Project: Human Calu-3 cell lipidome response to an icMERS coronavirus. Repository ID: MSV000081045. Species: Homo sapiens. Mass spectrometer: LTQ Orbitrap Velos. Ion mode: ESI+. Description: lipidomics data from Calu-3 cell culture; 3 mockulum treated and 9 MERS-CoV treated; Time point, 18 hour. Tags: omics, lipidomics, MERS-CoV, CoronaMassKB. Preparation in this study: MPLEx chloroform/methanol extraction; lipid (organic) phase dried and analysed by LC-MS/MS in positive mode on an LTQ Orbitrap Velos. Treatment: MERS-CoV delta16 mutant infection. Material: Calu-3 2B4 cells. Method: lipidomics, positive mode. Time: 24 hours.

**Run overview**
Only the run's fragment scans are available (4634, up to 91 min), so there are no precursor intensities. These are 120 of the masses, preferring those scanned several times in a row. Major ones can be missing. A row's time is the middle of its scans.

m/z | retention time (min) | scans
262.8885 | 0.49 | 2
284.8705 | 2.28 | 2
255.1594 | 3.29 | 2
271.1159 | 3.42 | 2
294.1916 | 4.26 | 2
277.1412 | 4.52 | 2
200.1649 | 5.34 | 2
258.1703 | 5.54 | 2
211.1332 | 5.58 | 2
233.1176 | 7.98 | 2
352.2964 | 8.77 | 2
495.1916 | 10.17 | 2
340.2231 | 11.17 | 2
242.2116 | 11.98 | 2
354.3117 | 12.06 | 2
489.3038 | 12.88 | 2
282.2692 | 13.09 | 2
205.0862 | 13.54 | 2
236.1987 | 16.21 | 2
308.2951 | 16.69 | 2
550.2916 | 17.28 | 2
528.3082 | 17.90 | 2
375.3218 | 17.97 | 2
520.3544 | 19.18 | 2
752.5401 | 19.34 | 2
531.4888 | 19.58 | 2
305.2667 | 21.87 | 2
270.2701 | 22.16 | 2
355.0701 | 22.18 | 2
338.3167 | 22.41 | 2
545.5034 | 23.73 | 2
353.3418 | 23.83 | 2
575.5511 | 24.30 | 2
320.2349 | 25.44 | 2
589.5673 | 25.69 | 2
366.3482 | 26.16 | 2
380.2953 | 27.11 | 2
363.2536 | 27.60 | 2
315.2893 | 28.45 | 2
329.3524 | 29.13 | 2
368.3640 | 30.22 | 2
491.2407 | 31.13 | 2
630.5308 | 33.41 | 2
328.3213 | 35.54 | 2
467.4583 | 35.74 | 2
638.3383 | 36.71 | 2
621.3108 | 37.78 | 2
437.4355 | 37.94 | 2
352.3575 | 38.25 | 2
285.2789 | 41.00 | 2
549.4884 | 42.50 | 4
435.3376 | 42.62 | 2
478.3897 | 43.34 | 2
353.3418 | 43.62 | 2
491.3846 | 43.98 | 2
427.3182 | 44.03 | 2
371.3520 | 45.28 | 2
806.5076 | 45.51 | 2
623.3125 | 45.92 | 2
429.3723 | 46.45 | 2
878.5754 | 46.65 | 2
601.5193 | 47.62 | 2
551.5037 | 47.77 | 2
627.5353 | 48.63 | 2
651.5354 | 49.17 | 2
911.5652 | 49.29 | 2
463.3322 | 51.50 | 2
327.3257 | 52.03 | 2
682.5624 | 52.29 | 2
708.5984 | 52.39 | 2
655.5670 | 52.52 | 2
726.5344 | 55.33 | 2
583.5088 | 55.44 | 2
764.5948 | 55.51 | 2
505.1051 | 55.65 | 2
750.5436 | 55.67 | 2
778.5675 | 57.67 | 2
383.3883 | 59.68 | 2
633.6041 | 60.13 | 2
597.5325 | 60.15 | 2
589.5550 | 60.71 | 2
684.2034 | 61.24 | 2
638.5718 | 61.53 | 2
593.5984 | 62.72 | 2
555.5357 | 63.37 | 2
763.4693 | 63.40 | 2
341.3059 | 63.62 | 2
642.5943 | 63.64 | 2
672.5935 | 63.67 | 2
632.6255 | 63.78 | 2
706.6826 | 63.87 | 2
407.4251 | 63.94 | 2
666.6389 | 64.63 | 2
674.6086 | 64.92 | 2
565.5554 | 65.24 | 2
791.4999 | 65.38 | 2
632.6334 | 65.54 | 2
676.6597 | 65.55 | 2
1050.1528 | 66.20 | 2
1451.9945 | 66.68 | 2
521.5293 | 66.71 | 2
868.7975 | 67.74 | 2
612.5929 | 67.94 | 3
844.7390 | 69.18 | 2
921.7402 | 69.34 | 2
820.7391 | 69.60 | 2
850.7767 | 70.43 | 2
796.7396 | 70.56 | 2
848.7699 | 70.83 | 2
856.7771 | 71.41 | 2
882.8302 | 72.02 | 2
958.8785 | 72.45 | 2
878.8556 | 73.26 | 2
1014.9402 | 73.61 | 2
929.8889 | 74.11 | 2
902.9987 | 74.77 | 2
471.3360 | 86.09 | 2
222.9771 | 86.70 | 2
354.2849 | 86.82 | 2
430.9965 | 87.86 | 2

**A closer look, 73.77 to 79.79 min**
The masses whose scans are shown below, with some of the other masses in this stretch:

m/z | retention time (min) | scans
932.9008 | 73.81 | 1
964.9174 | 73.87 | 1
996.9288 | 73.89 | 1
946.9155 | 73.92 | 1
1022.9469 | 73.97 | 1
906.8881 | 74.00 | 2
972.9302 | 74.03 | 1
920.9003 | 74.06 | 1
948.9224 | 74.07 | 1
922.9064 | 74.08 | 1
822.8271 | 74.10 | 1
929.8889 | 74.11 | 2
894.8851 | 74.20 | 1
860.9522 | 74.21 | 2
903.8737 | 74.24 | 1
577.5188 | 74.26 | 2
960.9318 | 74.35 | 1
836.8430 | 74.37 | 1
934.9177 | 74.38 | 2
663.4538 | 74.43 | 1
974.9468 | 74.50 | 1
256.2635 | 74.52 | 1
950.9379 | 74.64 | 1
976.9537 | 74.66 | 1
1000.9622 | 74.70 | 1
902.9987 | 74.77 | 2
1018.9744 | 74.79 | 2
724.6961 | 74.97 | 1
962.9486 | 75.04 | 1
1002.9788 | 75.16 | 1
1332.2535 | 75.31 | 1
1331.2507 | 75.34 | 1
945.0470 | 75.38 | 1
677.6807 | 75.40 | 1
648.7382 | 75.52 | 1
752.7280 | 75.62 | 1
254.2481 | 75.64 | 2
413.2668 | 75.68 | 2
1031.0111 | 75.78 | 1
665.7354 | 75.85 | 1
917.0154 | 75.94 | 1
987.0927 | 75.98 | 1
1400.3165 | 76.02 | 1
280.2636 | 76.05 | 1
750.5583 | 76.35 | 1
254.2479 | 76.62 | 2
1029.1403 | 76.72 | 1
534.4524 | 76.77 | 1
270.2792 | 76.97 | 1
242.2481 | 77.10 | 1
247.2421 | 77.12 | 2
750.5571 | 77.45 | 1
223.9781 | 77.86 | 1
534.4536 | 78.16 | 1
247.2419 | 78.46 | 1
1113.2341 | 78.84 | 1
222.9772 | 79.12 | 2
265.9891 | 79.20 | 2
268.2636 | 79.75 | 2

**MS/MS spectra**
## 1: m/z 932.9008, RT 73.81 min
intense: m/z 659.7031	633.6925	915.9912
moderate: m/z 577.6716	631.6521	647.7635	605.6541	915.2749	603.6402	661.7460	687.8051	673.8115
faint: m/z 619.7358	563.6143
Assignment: Best ion formula, uncertain: C60H118NO5+. A better scan would help confirm this.

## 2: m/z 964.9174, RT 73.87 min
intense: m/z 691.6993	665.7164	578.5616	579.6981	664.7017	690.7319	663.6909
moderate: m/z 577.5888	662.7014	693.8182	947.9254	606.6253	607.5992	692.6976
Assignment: Best ion formula, uncertain: C61H120NO6+. What was isolated is the M+2 isotope of that ion.

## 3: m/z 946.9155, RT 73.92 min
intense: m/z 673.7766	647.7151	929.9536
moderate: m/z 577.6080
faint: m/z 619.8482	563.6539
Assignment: Best ion formula, uncertain: C61H120NO5+. A better scan would help confirm this.

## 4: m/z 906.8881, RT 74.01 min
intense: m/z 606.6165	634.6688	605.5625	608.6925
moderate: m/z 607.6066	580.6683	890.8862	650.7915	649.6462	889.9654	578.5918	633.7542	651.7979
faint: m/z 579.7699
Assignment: Best ion formula, uncertain: C58H116NO5+. A better scan would help confirm this.

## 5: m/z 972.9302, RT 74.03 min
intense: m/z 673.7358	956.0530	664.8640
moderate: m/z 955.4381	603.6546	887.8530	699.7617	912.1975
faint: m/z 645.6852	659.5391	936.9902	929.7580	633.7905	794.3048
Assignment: Best ion formula, uncertain: C63H122NO5+. A better scan would help confirm this.

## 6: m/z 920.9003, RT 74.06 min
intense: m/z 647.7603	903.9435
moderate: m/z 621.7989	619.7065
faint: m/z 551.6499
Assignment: Best ion formula, uncertain: C59H118NO5+.

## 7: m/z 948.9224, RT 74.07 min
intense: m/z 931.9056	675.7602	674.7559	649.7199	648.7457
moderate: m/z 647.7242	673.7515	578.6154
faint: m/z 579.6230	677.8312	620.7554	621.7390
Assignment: Best ion formula, uncertain: C61H120NO5+. What was isolated is the M+2 isotope of that ion.

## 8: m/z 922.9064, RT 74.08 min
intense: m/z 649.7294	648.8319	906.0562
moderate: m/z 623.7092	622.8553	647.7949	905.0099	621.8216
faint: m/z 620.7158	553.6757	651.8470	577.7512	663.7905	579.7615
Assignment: Best ion formula, uncertain: C59H118NO5+. What was isolated is the M+2 isotope of that ion.

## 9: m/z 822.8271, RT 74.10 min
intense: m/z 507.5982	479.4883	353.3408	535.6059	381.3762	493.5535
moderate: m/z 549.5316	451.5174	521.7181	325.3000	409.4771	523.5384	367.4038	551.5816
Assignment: Best ion formula, uncertain: C53H108NO4+. A better scan would help confirm this.

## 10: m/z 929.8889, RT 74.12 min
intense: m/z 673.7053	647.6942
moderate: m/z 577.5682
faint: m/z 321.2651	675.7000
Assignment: Best ion formula, uncertain: C61H117O5+. This ion alone may not settle the call.

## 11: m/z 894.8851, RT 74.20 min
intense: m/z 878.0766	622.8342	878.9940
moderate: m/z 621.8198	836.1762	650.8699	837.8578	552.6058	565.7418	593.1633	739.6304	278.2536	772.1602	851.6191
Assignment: Best ion formula, uncertain: C57H116NO5+. A better scan would help confirm this.

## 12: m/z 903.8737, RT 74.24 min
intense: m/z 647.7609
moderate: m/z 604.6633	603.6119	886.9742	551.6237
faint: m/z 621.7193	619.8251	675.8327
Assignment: Best ion formula, uncertain: C59H115O5+. A better scan would help confirm this.

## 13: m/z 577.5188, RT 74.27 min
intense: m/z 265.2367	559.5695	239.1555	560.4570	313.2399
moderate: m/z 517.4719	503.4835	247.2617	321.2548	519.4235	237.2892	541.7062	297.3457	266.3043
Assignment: Ion formula C37H69O4+; adduct and structure open. A better scan would help confirm this.

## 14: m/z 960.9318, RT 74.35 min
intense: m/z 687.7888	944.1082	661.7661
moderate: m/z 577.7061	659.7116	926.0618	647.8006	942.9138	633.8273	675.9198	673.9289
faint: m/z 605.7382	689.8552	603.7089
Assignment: Best ion formula, uncertain: C62H122NO5+. A better scan would help confirm this.

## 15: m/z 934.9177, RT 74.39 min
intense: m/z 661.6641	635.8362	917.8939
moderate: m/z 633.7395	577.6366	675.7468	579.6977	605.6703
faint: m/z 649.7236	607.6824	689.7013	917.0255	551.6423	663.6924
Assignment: Best ion formula, uncertain: C60H120NO5+.

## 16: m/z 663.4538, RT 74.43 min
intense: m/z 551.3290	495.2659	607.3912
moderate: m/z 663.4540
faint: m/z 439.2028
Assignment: [M+H]+ of C42H63O4P; best candidate, uncertain: Tris(2,4-di-tert-butylphenyl)phosphate, CC(C)(C)c1ccc(OP(=O)(Oc2ccc(C(C)(C)C)cc2C(C)(C)C)Oc2ccc(C(C)(C)C)cc2C(C)(C)C)c(C(C)(C)C)c1. Likely class: Organic phosphoric acids and derivatives.
Peak formulas, by exact mass: 439.2028: C26H32O4P+ | 495.2659: C30H40O4P+ | 551.3290: C34H48O4P+ | 607.3912: C38H56O4P+ | 663.4540: C42H64O4P+ (precursor)
Ranked candidates for C42H63O4P [M+H]+: Tris(2,4-di-tert-butylphenyl)phosphate, CC(C)(C)c1ccc(OP(=O)(Oc2ccc(C(C)(C)C)cc2C(C)(C)C)Oc2ccc(C(C)(C)C)cc2C(C)(C)C)c(C(C)(C)C)c1 (0.54) | tris(3,5-ditert-butylphenyl) phosphate, CC(C)(C)c1cc(OP(=O)(Oc2cc(C(C)(C)C)cc(C(C)(C)C)c2)Oc2cc(C(C)(C)C)cc(C(C)(C)C)c2)cc(C(C)(C)C)c1 (0.04) | not listed (0.42)

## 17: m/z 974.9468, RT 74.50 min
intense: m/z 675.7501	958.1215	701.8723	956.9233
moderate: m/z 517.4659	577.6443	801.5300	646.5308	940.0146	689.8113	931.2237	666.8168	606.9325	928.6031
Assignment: Best ion formula, uncertain: C63H124NO5+. A better scan would help confirm this.

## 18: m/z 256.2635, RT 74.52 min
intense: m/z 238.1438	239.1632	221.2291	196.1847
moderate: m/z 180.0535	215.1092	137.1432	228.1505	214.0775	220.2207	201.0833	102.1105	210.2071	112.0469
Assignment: Best ion formula, uncertain: C16H34NO+.

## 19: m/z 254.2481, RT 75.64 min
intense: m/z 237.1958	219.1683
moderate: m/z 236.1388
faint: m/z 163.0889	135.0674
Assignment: Ion formula C16H32NO+; adduct and structure open. A better scan would help confirm this. Much of the strong signal is not assigned to this ion.

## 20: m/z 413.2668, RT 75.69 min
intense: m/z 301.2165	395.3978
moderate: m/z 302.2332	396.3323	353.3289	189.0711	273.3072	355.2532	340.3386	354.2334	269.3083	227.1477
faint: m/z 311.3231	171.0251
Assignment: Best ion formula, uncertain: C24H38NaO4+.

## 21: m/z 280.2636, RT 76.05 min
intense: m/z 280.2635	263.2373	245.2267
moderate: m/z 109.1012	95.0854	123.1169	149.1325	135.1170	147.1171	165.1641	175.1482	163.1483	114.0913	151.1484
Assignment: C18H34NO+; most likely C18H33NO as [M+H]+. No structure assigned. Likely class: Fatty Acyls.
Peak formulas, by exact mass: 95.0854: C7H11+ | 109.1012: C8H13+ | 114.0913: C6H12NO+ | 123.1169: C9H15+ | 135.1170: C10H15+ | 147.1171: C11H15+ | 149.1325: C11H17+ | 151.1484: C11H19+ | 163.1483: C12H19+ | 165.1641: C12H21+ | 245.2267: C18H29+ | 263.2373: C18H31O+ | 280.2635: C18H34NO+ (precursor)

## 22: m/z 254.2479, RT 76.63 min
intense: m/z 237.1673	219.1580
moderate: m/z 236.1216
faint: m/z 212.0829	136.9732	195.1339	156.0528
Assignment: Ion formula C16H32NO+; adduct and structure open. A better scan would help confirm this. Much of the strong signal is not assigned to this ion.

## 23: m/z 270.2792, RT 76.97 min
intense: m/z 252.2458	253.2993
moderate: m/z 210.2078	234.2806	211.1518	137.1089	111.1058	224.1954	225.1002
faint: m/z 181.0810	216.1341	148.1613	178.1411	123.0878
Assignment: Best ion formula, uncertain: C17H36NO+.

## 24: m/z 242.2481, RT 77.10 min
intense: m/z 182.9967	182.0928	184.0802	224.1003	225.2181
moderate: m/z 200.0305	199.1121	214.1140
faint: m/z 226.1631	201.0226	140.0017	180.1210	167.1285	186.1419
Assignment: Best ion formula, uncertain: C15H32NO+. Much of the strong signal is not assigned to this ion.

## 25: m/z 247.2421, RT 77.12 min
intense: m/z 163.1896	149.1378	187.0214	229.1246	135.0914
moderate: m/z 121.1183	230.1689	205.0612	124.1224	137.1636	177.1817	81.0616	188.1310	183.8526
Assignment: Ion formula C18H31+; adduct and structure open. A better scan would help confirm this. Much of the strong signal is not assigned to this ion.

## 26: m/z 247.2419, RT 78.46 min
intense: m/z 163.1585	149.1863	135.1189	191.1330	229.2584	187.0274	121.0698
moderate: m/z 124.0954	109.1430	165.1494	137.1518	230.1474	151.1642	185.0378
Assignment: Ion formula C18H31+; adduct and structure open. May be an in-source fragment. Much of the strong signal is not assigned to this ion.

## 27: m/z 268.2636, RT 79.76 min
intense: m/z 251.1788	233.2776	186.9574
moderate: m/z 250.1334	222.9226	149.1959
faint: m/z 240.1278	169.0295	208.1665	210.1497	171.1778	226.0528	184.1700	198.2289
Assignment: Ion formula C17H34NO+; adduct and structure open. A better scan would help confirm this. Much of the strong signal is not assigned to this ion.

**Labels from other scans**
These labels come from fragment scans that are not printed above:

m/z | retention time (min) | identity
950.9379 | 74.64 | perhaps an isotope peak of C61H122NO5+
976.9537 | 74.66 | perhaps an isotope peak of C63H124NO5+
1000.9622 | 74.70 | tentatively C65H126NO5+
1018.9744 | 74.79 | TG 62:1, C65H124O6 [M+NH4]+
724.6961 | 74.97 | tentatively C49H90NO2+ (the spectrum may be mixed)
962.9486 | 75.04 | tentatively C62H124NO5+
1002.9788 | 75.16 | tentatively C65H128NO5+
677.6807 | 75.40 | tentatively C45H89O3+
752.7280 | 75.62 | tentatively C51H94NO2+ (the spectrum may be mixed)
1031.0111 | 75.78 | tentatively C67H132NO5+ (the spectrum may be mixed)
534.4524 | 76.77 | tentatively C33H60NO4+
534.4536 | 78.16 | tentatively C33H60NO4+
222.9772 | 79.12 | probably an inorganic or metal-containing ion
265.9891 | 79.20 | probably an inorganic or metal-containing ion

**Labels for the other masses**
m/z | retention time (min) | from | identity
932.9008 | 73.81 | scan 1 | tentatively C60H118NO5+
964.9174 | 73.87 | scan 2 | perhaps an isotope peak of C61H120NO6+
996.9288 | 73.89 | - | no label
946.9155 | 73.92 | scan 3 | tentatively C61H120NO5+
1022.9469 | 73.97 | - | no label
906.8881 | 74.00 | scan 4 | tentatively C58H116NO5+
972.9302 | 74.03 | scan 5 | tentatively C63H122NO5+
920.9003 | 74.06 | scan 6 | tentatively C59H118NO5+
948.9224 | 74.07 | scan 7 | perhaps an isotope peak of C61H120NO5+
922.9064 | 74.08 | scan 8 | perhaps an isotope peak of C59H118NO5+
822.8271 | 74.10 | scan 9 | tentatively C53H108NO4+
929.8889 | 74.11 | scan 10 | tentatively C61H117O5+
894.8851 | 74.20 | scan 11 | tentatively C57H116NO5+
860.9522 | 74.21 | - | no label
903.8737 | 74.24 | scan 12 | tentatively C59H115O5+
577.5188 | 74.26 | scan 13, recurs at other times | probably C37H69O4+ (perhaps background, or a peak's tail)
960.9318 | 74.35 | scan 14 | tentatively C62H122NO5+
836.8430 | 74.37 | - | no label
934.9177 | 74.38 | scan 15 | tentatively C60H120NO5+
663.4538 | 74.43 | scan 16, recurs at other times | tentatively Tris(2,4-di-tert-butylphenyl)phosphate, C42H63O4P [M+H]+, usually a lab contaminant (perhaps background, or a peak's tail)
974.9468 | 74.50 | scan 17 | tentatively C63H124NO5+
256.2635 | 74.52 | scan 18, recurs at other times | tentatively C16H34NO+ (perhaps background, or a peak's tail)
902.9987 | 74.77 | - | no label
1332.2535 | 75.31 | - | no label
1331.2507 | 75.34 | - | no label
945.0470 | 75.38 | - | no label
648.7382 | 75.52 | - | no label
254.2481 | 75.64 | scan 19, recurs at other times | probably C16H32NO+ (the spectrum may be mixed) (perhaps background, or a peak's tail)
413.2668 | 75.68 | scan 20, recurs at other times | tentatively C24H38NaO4+ (perhaps background, or a peak's tail)
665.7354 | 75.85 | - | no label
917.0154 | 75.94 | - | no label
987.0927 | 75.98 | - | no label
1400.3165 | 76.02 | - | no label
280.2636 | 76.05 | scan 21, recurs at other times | probably C18H33NO [M+H]+ (perhaps background, or a peak's tail)
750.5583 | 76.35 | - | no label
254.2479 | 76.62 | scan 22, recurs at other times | probably C16H32NO+ (the spectrum may be mixed) (perhaps background, or a peak's tail)
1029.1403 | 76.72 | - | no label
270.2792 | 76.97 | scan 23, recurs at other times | tentatively C17H36NO+ (perhaps background, or a peak's tail)
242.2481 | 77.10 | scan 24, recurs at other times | tentatively C15H32NO+ (the spectrum may be mixed) (perhaps background, or a peak's tail)
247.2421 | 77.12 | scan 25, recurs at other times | probably C18H31+ (the spectrum may be mixed) (perhaps background, or a peak's tail)
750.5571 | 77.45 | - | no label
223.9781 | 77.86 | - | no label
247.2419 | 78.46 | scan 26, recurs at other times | probably C18H31+ (the spectrum may be mixed) (perhaps background, or a peak's tail)
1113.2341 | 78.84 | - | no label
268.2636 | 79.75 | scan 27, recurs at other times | probably C17H34NO+ (the spectrum may be mixed) (perhaps background, or a peak's tail)